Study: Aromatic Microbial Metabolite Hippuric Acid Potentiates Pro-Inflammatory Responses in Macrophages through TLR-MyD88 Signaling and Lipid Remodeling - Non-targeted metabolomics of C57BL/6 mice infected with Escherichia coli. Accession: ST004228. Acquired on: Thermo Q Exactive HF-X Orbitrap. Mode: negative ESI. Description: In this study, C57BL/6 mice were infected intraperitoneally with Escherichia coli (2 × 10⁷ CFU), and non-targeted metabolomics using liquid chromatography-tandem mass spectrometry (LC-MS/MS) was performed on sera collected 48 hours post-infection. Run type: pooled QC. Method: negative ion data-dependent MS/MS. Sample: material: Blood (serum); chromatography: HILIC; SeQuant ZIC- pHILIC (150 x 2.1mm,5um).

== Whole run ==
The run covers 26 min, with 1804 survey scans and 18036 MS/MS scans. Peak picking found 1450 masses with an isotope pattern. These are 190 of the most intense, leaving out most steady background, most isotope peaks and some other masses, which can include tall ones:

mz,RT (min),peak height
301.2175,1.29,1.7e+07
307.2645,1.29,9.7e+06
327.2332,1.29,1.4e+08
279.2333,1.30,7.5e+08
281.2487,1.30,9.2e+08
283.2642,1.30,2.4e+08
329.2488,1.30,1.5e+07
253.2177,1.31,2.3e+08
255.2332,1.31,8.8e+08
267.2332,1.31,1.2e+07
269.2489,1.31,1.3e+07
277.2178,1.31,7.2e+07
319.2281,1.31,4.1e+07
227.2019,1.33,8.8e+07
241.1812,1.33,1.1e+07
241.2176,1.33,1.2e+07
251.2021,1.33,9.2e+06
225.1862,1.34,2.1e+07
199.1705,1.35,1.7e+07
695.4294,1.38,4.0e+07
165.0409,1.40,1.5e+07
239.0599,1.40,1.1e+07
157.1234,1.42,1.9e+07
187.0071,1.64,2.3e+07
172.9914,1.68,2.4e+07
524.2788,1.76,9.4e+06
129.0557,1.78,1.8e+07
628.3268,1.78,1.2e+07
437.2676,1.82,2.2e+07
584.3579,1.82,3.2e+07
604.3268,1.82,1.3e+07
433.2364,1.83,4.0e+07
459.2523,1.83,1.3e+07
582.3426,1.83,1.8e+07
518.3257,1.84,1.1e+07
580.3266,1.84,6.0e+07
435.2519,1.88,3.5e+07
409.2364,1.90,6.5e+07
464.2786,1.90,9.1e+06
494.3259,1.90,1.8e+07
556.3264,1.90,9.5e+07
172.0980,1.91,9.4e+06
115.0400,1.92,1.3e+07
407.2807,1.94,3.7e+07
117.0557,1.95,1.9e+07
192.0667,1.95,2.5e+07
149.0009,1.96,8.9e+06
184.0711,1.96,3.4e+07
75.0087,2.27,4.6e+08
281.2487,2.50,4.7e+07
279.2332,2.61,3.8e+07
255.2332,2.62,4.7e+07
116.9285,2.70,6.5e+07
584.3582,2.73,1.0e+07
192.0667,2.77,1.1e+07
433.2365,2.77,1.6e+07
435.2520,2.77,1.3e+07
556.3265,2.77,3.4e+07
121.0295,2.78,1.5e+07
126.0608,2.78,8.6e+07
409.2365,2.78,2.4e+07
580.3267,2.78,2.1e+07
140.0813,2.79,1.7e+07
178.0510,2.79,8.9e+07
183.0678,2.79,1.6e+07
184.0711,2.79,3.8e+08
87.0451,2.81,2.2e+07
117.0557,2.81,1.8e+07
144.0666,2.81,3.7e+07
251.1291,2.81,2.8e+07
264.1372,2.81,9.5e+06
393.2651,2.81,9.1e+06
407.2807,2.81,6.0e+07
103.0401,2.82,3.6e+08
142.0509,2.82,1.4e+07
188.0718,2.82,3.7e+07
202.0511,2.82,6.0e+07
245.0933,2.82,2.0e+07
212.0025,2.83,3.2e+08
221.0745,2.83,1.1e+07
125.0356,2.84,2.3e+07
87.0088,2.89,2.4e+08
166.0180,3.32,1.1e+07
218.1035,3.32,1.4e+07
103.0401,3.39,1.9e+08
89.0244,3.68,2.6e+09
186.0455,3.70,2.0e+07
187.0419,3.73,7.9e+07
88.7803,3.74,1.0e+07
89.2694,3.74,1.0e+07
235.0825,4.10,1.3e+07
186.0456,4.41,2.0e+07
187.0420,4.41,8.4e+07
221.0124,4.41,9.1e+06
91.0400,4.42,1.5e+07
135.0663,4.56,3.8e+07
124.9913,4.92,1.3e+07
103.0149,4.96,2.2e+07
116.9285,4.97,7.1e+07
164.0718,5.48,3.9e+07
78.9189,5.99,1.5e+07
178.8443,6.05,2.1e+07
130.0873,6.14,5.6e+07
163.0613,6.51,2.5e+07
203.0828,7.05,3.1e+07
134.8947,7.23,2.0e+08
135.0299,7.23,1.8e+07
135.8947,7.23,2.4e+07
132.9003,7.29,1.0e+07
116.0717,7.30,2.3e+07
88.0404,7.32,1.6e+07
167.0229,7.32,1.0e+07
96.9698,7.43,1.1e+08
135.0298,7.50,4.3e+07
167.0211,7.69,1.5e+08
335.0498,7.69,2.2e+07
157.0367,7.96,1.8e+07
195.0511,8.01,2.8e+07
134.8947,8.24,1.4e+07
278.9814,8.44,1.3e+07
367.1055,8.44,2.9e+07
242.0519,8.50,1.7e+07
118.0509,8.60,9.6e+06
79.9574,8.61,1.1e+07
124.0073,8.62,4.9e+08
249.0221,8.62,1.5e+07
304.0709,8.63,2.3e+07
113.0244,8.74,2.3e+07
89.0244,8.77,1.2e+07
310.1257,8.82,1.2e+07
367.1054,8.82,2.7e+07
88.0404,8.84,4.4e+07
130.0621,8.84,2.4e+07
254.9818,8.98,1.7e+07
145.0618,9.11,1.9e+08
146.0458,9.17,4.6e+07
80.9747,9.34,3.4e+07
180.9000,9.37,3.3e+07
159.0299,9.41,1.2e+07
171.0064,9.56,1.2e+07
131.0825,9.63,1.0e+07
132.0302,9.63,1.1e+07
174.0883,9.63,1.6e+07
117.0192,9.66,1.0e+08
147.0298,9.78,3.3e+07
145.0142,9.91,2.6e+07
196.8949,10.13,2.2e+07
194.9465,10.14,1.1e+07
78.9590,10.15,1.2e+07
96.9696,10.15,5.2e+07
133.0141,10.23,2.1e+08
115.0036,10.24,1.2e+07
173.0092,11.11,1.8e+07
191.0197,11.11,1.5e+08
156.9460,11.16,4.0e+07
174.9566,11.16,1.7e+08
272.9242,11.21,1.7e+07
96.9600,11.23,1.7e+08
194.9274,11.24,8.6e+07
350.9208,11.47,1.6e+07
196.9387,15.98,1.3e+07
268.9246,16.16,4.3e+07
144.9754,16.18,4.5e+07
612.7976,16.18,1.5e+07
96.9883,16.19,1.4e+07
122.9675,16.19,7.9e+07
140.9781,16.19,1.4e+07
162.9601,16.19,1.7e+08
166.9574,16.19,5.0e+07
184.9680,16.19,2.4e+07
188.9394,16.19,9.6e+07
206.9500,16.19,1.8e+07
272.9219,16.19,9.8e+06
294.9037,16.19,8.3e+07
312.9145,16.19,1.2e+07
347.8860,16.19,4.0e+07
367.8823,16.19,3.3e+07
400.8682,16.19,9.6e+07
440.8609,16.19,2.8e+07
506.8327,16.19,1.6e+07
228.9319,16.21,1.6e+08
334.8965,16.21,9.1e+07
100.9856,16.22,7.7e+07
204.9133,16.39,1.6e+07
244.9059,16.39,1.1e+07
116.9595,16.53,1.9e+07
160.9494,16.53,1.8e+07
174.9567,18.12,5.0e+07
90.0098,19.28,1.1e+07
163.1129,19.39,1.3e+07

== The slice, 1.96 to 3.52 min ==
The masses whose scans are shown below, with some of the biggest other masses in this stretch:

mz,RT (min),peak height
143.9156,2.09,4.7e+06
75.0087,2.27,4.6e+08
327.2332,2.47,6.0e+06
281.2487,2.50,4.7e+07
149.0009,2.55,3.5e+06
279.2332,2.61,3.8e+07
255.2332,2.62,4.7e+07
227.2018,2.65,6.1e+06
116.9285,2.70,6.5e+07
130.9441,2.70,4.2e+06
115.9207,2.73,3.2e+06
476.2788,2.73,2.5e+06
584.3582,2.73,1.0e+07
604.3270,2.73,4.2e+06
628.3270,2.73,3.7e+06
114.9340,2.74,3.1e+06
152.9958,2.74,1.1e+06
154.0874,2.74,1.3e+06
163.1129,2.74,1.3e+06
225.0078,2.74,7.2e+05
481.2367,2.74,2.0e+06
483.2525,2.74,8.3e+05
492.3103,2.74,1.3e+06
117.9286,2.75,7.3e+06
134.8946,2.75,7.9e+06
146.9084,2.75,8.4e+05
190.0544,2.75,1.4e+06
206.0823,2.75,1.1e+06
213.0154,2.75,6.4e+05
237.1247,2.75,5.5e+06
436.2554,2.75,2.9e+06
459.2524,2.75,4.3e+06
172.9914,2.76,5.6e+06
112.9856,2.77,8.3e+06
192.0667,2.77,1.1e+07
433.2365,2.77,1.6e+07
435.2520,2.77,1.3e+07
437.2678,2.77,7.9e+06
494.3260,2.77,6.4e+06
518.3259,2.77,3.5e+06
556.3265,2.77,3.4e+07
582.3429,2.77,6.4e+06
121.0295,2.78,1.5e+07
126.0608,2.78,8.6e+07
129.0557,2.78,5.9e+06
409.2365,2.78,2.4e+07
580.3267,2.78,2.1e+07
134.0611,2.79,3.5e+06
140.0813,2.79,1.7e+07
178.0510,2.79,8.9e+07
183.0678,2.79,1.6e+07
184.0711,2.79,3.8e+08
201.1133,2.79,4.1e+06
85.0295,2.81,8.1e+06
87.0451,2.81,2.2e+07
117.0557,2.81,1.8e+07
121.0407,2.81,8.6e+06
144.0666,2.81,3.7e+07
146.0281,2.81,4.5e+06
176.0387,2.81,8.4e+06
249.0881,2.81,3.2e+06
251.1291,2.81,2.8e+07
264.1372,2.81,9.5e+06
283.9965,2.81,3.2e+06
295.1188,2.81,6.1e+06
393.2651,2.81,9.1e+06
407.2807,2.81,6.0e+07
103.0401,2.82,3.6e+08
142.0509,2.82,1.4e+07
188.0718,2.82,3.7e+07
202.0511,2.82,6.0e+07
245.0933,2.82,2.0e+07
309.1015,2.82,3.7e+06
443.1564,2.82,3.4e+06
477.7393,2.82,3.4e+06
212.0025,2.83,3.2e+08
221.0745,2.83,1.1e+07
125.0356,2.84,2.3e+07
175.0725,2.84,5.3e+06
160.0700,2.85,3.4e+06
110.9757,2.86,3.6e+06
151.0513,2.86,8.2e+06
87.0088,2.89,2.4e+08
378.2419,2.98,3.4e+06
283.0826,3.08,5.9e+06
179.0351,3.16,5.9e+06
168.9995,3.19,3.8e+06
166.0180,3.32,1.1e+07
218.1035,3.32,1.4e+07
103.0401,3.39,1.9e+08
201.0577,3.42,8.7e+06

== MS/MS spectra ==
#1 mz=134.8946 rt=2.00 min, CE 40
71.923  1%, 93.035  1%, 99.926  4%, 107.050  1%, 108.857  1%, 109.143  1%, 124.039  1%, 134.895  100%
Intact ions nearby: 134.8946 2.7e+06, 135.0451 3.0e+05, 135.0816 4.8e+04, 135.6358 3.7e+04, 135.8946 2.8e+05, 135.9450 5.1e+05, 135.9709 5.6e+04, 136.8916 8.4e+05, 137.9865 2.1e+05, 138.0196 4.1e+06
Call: No confident match or formula.

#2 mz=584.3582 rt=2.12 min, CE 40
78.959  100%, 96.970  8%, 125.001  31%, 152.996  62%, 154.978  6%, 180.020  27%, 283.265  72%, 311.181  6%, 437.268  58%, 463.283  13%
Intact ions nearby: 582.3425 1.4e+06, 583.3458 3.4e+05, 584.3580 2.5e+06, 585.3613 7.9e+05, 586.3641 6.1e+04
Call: Candidate ion formulas, none certain: C27H55NO10P-, score 0.52. Under C27H55NO10P-: assigned product ions: 463.283 C23H44O7P-, 437.268 C21H42O7P-, 311.181 C24H23-, 283.265 C18H35O2-, 152.996 C3H6O5P-, 125.001 C2H6O4P-, 96.970 H2O4P-, 78.959 O3P-.

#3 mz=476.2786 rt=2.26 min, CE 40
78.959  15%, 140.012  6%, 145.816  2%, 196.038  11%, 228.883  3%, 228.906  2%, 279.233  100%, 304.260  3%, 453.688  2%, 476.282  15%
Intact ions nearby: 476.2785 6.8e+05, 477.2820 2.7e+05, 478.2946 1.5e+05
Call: Fragments are those of a lysophosphatidylethanolamine. Mass fits LPE 18:2, C23H44NO7P, as [M-H]-.
Peak formulas, by exact mass: 78.959 = O3P-; 140.012 = C2H7NO4P-; 196.038 = C5H11NO5P-; 279.233 = C18H31O2-; 476.282 = C23H43NO7P- (precursor)

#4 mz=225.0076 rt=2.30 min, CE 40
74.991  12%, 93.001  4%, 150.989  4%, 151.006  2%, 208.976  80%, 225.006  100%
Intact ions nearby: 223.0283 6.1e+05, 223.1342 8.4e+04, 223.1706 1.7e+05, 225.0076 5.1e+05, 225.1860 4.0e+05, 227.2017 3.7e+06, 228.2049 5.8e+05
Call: Candidate ion formulas, none certain: C6H9O7S-, score 0.82. If right, neutral C6H10O7S, [M-H]-. Under C6H9O7S-: fragment formulas: 208.976 C5H5O7S-, 93.001 C2H5O2S-, 74.991 C2H3OS-.

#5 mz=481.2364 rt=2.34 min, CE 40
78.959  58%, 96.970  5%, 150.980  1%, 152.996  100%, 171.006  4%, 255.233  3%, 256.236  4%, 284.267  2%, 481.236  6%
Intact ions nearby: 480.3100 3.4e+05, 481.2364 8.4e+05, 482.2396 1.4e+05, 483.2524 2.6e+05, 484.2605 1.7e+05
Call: C25H38O7P-; most likely C25H39O7P as [M-H]-. No structure assigned. Estimated probability 0.95. Class: Glycerophospholipids.
Peak formulas, by exact mass: 78.959 = O3P-; 96.970 = H2O4P-; 152.996 = C3H6O5P-; 481.236 = C25H38O7P- (precursor)

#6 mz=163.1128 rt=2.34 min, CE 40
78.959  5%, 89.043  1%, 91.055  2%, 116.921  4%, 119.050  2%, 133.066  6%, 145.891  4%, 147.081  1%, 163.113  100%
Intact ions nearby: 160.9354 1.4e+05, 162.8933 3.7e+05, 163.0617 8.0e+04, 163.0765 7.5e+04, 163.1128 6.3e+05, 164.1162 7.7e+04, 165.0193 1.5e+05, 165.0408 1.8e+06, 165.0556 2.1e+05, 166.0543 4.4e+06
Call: The ion is C11H15O-. May be an in-source fragment.

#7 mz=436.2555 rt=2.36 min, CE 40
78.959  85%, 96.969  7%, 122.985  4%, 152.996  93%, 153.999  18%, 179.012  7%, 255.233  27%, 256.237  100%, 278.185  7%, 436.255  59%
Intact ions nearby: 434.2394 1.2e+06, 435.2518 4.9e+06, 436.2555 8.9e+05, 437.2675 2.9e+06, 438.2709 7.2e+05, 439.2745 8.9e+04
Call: The ion is C21H40O7P-. Estimated probability 0.98. Class: Glycerophospholipids. What was isolated is the M+1 isotope of that ion.

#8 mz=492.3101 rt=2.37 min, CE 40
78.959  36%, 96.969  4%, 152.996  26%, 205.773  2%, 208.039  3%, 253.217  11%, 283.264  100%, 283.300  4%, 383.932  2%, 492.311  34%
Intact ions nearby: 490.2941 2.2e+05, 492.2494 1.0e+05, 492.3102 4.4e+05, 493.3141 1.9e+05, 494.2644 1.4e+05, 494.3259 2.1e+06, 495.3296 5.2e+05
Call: Formula C24H48NO7P ([M-H]-), rings plus double bonds: 2. No structure assigned.
Peak formulas, by exact mass: 78.959 = O3P-; 96.969 = H2O4P-; 152.996 = C3H6O5P-; 253.217 = C16H29O2-; 283.264 = C18H35O2-; 283.300 = C19H39O-; 492.311 = C24H47NO7P- (precursor)

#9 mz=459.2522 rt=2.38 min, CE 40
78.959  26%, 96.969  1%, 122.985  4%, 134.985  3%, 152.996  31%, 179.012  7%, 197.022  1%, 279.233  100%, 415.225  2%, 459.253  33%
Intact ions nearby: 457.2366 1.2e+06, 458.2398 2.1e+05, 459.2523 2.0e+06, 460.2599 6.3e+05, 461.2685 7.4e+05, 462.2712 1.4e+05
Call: Ion formula probably C23H40O7P-. Estimated probability 0.50.
Peak formulas, by exact mass: 78.959 = O3P-; 152.996 = C3H6O5P-; 179.012 = C5H8O5P-; 279.233 = C18H31O2-; 459.253 = C23H40O7P- (precursor)

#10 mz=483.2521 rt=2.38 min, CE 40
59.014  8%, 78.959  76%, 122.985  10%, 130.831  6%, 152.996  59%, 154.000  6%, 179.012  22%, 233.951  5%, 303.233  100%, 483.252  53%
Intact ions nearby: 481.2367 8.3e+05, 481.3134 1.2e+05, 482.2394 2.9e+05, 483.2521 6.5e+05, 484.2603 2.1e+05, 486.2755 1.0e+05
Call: Ion formula probably C25H40O7P-. Estimated probability 0.63.
Peak formulas, by exact mass: 59.014 = C2H3O2-; 78.959 = O3P-; 122.985 = C2H4O4P-; 152.996 = C3H6O5P-; 179.012 = C5H8O5P-; 303.233 = C20H31O2-; 483.252 = C25H40O7P- (precursor)

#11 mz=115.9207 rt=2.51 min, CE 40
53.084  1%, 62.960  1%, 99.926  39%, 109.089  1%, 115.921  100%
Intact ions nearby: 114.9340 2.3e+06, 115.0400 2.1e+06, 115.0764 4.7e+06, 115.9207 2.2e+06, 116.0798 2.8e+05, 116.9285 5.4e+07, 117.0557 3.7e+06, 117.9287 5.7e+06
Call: Reads as inorganic or metal-containing ion. Estimated probability 0.65.

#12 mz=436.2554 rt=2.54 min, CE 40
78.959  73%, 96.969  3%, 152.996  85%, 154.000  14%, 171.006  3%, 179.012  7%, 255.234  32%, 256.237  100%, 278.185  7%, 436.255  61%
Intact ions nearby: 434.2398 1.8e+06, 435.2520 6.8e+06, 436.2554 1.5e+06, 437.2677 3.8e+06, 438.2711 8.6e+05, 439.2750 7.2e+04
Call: The ion is C21H40O7P-. Estimated probability 0.98. Class: Glycerophospholipids. What was isolated is the M+1 isotope of that ion.

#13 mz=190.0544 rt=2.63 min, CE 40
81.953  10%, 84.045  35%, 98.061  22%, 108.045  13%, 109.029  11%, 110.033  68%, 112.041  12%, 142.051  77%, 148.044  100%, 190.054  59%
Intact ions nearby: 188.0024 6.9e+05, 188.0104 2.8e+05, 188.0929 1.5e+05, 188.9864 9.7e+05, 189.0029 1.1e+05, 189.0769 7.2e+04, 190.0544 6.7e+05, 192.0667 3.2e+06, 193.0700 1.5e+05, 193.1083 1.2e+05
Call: The ion is C7H12NO3S-. Estimated probability 1.00. Class: Carboxylic acids and derivatives.
Peak formulas, by exact mass: 84.045 = C4H6NO-; 98.061 = C5H8NO-; 108.045 = C6H6NO-; 109.029 = C6H5O2-; 112.041 = C5H6NO2-; 142.051 = C6H8NO3-; 148.044 = C5H10NO2S-; 190.054 = C7H12NO3S- (precursor)

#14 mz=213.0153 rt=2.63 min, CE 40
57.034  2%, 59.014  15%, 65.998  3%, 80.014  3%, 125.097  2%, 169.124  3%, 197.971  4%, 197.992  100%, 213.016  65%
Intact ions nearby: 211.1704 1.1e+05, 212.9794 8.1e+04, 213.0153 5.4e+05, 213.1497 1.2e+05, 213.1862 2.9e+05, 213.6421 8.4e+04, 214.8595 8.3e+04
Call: C7H5N2O6-; most likely C7H6N2O6 as [M-H]-. No structure assigned. Estimated probability 0.89.

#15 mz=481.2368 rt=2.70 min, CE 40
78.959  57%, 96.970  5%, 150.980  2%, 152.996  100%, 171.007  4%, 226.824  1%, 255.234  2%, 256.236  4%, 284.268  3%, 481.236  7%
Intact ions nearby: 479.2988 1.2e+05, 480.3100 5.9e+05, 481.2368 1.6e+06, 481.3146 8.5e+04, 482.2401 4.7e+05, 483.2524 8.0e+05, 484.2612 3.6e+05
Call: C25H38O7P-; most likely C25H39O7P as [M-H]-. No structure assigned. Estimated probability 0.95. Class: Glycerophospholipids.
Peak formulas, by exact mass: 78.959 = O3P-; 96.970 = H2O4P-; 152.996 = C3H6O5P-; 481.236 = C25H38O7P- (precursor)

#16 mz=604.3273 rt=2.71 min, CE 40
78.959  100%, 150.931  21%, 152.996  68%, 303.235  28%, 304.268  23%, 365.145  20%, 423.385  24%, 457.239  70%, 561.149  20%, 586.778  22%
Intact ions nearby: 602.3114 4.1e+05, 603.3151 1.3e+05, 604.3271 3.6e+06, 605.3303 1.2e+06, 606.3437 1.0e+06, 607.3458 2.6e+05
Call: Candidate ion formulas, none certain: C29H51NO10P-, score 0.31.

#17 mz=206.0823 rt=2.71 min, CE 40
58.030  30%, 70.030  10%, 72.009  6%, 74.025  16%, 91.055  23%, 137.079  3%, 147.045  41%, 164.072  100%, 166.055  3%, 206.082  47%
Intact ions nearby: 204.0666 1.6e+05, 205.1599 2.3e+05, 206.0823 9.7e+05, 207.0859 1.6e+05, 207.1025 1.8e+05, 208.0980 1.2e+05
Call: C11H13NO3, seen as [M-H]-. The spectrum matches N-acetylphenylalanine, CC(=O)NC(Cc1ccccc1)C(=O)O (MSI level 2). Compound class: Organic acids and derivatives / Carboxylic acids and derivatives.
Peak formulas, by exact mass: 58.030 = C2H4NO-; 70.030 = C3H4NO-; 72.009 = C2H2NO2-; 91.055 = C7H7- from *Cc1ccccc1; 147.045 = C9H7O2- from *C(Cc1ccccc1)C(=O)O; 164.072 = C9H10NO2-; 206.082 = C11H12NO3- (precursor)

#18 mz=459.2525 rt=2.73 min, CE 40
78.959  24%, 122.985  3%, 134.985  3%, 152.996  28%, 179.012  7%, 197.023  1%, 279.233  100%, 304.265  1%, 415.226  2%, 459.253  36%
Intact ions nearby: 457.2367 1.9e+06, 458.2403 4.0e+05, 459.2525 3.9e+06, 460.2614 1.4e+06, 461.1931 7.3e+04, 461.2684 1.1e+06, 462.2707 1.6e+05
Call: Ion formula probably C23H40O7P-. Estimated probability 0.50.
Peak formulas, by exact mass: 78.959 = O3P-; 152.996 = C3H6O5P-; 179.012 = C5H8O5P-; 279.233 = C18H31O2-; 459.253 = C23H40O7P- (precursor)

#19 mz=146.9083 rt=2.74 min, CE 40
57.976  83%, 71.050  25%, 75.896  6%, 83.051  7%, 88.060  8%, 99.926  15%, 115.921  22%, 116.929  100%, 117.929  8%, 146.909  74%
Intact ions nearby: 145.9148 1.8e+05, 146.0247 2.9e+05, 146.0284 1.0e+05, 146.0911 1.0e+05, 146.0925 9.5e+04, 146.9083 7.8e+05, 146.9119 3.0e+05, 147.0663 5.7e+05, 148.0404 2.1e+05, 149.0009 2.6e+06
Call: Reads as inorganic or metal-containing ion. Estimated probability 0.65. The spectrum may be mixed.

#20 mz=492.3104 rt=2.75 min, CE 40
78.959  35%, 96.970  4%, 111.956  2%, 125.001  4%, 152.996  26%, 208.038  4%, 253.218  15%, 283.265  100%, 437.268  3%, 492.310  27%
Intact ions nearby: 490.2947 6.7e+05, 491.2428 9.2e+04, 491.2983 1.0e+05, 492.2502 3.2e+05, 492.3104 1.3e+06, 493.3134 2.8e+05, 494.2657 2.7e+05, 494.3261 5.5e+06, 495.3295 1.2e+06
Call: Candidate ion formulas, none certain: C24H47NO7P-, score 0.89. If right, neutral C24H48NO7P, [M-H]-. Under C24H47NO7P-: fragment formulas: 283.265 C18H35O2-, 253.218 C16H29O2-, 152.996 C3H6O5P-, 125.001 C2H6O4P-, 78.959 O3P-.

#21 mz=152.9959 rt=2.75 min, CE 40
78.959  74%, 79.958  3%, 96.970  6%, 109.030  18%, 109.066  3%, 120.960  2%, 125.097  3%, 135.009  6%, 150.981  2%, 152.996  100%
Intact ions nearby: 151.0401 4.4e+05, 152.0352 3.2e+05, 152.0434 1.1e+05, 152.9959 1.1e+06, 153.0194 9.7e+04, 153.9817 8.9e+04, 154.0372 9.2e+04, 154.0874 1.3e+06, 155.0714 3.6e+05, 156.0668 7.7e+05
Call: This mass peaks at the same time as that of scan 5, which has this ion among its fragments, so it may be a piece formed before the scan. Going by this scan only: The ion is C3H6O5P-. May be an in-source fragment. Estimated probability 1.00.
Peak formulas, by exact mass: 78.959 = O3P-; 96.970 = H2O4P-; 152.996 = C3H6O5P- (precursor)

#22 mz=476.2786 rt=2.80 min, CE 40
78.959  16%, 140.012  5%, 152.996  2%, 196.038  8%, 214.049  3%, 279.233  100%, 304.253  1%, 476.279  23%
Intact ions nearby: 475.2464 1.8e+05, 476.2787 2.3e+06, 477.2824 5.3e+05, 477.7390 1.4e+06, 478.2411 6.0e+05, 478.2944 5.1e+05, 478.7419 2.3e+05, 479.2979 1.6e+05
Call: [M-H]- of LPE 18:2, C23H44NO7P (rule-based lipid annotation).
Peak formulas, by exact mass: 78.959 = O3P-; 140.012 = C2H7NO4P-; 196.038 = C5H11NO5P-; 279.233 = C18H31O2-; 476.279 = C23H43NO7P- (precursor)

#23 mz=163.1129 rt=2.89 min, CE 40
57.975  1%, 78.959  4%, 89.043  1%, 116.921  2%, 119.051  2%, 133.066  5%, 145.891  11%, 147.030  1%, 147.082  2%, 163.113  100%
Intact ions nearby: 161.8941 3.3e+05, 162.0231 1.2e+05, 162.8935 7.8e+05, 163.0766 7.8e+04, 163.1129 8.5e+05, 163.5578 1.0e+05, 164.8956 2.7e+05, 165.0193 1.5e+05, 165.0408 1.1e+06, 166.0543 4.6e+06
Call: The ion is C11H15O-. May be an in-source fragment. The spectrum may be mixed.

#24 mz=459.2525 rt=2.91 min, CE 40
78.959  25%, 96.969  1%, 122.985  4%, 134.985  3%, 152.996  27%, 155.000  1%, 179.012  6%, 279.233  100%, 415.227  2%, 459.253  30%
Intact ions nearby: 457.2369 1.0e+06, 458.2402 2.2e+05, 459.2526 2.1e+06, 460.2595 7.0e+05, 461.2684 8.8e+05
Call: Ion formula probably C23H40O7P-. Estimated probability 0.50.
Peak formulas, by exact mass: 78.959 = O3P-; 152.996 = C3H6O5P-; 179.012 = C5H8O5P-; 279.233 = C18H31O2-; 459.253 = C23H40O7P- (precursor)

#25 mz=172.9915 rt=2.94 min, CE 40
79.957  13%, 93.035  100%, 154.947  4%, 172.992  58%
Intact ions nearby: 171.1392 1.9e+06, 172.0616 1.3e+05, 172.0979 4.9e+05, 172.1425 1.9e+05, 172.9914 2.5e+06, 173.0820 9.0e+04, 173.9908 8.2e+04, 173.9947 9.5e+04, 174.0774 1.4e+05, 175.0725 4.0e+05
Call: C6H6O4S, seen as [M-H]-; assigned to Phenylsulfate, O=S(=O)(O)Oc1ccccc1. Estimated probability 0.91.
Peak formulas, by exact mass: 93.035 = C6H5O- from *Oc1ccccc1; 172.992 = C6H5O4S- (precursor)
Ranked candidates for C6H6O4S [M-H]-: Phenylsulfate, O=S(=O)(O)Oc1ccccc1: 91%; other: 9%

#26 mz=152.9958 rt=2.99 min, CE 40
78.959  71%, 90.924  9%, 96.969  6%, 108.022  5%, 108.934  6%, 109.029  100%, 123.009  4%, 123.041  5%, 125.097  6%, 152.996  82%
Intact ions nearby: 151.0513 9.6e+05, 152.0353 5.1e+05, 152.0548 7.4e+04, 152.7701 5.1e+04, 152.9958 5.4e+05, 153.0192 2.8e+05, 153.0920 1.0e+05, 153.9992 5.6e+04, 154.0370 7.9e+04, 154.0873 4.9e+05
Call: This mass peaks at the same time as that of scan 5, whose fragments include this mass, so it may be a piece broken off in the ion source. Going by this scan only: The ion is C3H6O5P-. May be an in-source fragment.

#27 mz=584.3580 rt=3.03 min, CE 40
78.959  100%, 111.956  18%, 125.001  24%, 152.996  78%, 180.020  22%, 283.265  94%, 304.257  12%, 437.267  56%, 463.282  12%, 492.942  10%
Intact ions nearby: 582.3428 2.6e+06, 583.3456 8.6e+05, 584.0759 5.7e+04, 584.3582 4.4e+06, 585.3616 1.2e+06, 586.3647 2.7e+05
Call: Unknown.

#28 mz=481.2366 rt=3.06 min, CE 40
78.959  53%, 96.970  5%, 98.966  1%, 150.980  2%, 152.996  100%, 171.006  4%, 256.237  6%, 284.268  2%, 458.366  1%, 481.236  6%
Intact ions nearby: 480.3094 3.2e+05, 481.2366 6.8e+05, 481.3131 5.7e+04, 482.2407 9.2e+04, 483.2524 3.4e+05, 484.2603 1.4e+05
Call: C25H38O7P-; most likely C25H39O7P as [M-H]-. No structure assigned. Estimated probability 0.95. Class: Glycerophospholipids.
Peak formulas, by exact mass: 78.959 = O3P-; 96.970 = H2O4P-; 152.996 = C3H6O5P-; 171.006 = C3H8O6P-; 481.236 = C25H38O7P- (precursor)

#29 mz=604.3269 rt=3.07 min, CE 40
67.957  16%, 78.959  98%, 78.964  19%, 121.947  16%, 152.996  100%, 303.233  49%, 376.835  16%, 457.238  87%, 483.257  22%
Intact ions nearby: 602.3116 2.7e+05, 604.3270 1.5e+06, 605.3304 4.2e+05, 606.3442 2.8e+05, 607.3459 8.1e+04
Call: Candidate ion formulas, none certain: C29H51NO10P-, score 0.44.

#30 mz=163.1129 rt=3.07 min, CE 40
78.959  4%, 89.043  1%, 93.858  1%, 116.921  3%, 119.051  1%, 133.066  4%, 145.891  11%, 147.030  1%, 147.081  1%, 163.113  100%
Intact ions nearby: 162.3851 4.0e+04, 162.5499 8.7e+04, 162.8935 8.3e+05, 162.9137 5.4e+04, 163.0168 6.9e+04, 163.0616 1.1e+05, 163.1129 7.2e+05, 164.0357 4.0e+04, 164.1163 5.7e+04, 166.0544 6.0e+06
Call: C11H15O-; most likely C11H16O as [M-H]-. No structure assigned. The spectrum may be mixed.

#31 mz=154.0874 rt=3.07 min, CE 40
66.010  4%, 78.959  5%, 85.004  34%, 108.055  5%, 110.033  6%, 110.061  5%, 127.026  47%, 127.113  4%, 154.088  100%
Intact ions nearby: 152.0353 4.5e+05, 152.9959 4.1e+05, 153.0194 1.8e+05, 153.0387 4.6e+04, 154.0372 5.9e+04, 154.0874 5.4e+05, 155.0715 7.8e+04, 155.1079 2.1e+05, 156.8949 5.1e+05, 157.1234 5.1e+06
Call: The ion is C8H12NO2-. May be an in-source fragment.

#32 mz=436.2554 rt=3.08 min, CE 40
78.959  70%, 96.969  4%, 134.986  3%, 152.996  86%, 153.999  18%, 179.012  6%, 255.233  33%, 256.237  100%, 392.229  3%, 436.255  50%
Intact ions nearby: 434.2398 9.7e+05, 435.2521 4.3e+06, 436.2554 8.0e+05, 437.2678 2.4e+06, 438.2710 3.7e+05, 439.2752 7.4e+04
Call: The ion is C21H40O7P-. Estimated probability 0.98. Class: Glycerophospholipids. What was isolated is the M+1 isotope of that ion.

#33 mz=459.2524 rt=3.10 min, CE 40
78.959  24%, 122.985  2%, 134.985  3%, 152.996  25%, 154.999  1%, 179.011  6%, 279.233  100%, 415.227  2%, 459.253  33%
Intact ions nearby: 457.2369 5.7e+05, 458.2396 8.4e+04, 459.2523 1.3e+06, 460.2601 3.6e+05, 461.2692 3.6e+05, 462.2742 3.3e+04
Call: Ion formula probably C23H40O7P-. Estimated probability 0.50.
Peak formulas, by exact mass: 78.959 = O3P-; 152.996 = C3H6O5P-; 179.011 = C5H8O5P-; 279.233 = C18H31O2-; 459.253 = C23H40O7P- (precursor)

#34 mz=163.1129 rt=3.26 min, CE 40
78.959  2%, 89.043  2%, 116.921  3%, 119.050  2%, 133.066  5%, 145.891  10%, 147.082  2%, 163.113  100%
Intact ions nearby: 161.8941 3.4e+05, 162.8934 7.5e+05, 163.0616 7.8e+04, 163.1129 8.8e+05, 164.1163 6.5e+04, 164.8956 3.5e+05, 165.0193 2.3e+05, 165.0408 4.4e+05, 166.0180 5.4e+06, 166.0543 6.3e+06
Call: C11H15O-; most likely C11H16O as [M-H]-. No structure assigned.

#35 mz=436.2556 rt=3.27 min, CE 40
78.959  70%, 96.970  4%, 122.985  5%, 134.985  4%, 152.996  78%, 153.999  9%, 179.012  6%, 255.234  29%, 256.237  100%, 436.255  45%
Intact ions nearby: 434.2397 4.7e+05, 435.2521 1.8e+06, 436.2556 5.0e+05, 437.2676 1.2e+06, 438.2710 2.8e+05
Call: The ion is C21H40O7P-. Estimated probability 0.98. Class: Glycerophospholipids. What was isolated is the M+1 isotope of that ion.

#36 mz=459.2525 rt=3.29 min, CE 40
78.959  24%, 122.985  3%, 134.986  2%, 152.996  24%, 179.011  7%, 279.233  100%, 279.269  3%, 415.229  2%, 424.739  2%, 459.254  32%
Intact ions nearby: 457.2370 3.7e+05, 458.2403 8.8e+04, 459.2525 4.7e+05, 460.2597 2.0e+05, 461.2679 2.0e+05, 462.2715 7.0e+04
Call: Ion formula probably C23H40O7P-. Estimated probability 0.50.
Peak formulas, by exact mass: 78.959 = O3P-; 152.996 = C3H6O5P-; 179.011 = C5H8O5P-; 279.233 = C18H31O2-; 459.254 = C23H40O7P- (precursor)

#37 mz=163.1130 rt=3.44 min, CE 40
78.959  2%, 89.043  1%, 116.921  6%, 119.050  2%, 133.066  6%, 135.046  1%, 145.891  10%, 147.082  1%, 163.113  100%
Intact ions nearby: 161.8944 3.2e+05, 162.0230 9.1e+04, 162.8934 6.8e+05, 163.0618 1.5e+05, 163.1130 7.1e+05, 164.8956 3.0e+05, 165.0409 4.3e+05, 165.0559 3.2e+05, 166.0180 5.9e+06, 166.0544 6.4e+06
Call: C11H15O-; most likely C11H16O as [M-H]-. No structure assigned. The spectrum may be mixed.

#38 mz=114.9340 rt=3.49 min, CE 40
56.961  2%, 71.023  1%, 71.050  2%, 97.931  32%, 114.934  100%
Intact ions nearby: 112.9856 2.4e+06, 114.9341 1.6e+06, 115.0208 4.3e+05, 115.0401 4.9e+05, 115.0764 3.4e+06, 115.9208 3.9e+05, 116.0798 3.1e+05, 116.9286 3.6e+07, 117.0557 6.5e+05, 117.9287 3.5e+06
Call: Reads as inorganic or metal-containing ion. Estimated probability 0.65. The spectrum may be mixed.

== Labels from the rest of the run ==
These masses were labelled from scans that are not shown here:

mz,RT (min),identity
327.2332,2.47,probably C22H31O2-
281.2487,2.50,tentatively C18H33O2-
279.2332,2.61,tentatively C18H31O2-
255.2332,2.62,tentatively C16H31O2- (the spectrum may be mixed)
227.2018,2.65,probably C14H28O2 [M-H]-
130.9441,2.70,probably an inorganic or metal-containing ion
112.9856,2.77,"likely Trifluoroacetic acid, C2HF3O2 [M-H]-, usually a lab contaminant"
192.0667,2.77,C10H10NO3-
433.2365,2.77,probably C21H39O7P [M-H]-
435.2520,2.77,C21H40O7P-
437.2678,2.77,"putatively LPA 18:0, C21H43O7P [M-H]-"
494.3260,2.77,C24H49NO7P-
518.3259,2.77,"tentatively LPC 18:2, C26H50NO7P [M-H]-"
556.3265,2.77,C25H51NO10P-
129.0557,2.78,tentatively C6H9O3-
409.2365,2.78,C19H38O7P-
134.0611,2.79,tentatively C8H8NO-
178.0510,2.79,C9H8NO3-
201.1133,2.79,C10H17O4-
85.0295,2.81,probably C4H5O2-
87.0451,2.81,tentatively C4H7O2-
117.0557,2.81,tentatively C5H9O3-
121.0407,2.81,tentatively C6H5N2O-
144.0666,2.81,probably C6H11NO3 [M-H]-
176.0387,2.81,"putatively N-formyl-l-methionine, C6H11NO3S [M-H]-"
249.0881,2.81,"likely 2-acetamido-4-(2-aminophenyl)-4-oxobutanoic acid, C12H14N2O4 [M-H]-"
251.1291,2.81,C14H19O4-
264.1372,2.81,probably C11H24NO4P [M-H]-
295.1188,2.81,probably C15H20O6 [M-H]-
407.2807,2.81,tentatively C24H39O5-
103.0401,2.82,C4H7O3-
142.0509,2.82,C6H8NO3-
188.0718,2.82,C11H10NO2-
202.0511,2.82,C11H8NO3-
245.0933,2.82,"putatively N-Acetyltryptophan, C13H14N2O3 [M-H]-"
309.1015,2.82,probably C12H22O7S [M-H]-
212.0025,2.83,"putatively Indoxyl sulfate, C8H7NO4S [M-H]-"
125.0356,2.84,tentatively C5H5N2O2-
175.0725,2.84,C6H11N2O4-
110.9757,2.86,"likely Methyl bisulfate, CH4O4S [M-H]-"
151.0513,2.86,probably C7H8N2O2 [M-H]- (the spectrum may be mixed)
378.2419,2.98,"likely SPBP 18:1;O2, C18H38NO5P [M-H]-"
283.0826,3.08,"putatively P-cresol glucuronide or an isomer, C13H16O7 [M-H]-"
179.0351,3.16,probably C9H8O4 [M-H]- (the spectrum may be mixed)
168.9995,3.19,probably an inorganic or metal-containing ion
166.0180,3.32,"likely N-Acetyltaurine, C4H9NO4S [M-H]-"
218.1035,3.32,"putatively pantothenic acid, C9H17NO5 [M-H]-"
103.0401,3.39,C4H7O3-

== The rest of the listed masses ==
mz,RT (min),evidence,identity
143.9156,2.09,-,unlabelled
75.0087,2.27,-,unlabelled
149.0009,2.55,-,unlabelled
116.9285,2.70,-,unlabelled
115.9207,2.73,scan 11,probably an inorganic or metal-containing ion
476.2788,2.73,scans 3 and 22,"LPE 18:2, C23H44NO7P [M-H]-"
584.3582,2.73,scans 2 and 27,unlabelled
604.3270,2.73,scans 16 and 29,unlabelled
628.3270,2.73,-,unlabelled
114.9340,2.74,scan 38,probably an inorganic or metal-containing ion
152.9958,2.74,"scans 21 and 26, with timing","C3H6O5P-, probably an in-source fragment of the molecule that gives 481.2367 (C25H39O7P)"
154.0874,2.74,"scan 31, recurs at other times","probably C8H12NO2- (perhaps background, or a peak's tail)"
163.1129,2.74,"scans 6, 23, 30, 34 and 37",probably C11H16O [M-H]- (the spectrum may be mixed)
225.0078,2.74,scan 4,unlabelled
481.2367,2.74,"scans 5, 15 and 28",probably C25H39O7P [M-H]-
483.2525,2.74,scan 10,tentatively C25H40O7P-
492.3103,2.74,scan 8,probably C24H48NO7P [M-H]-
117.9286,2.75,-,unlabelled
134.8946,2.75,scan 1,unlabelled
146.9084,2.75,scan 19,probably an inorganic or metal-containing ion
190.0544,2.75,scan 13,C7H12NO3S-
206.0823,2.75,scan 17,"putatively N-acetylphenylalanine, C11H13NO3 [M-H]-"
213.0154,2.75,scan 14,probably C7H6N2O6 [M-H]-
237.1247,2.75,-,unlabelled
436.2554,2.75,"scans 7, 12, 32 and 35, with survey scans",probably an isotope peak of 435.2520
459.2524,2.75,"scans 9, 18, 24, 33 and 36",tentatively C23H40O7P-
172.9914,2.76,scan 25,"Phenylsulfate, C6H6O4S [M-H]-"
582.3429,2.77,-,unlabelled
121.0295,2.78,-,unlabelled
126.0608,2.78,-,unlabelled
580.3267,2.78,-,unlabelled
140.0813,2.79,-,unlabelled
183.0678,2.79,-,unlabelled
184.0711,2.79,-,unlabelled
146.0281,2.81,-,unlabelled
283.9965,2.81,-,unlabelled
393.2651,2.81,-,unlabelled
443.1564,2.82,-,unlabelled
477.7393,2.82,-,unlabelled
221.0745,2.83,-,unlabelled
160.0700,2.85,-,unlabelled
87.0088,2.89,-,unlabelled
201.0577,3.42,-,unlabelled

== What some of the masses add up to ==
- At 2.74 min, 2 masses probably come from one molecule, C25H39O7P: 481.2367 [M-H]- and 152.9958 fragment.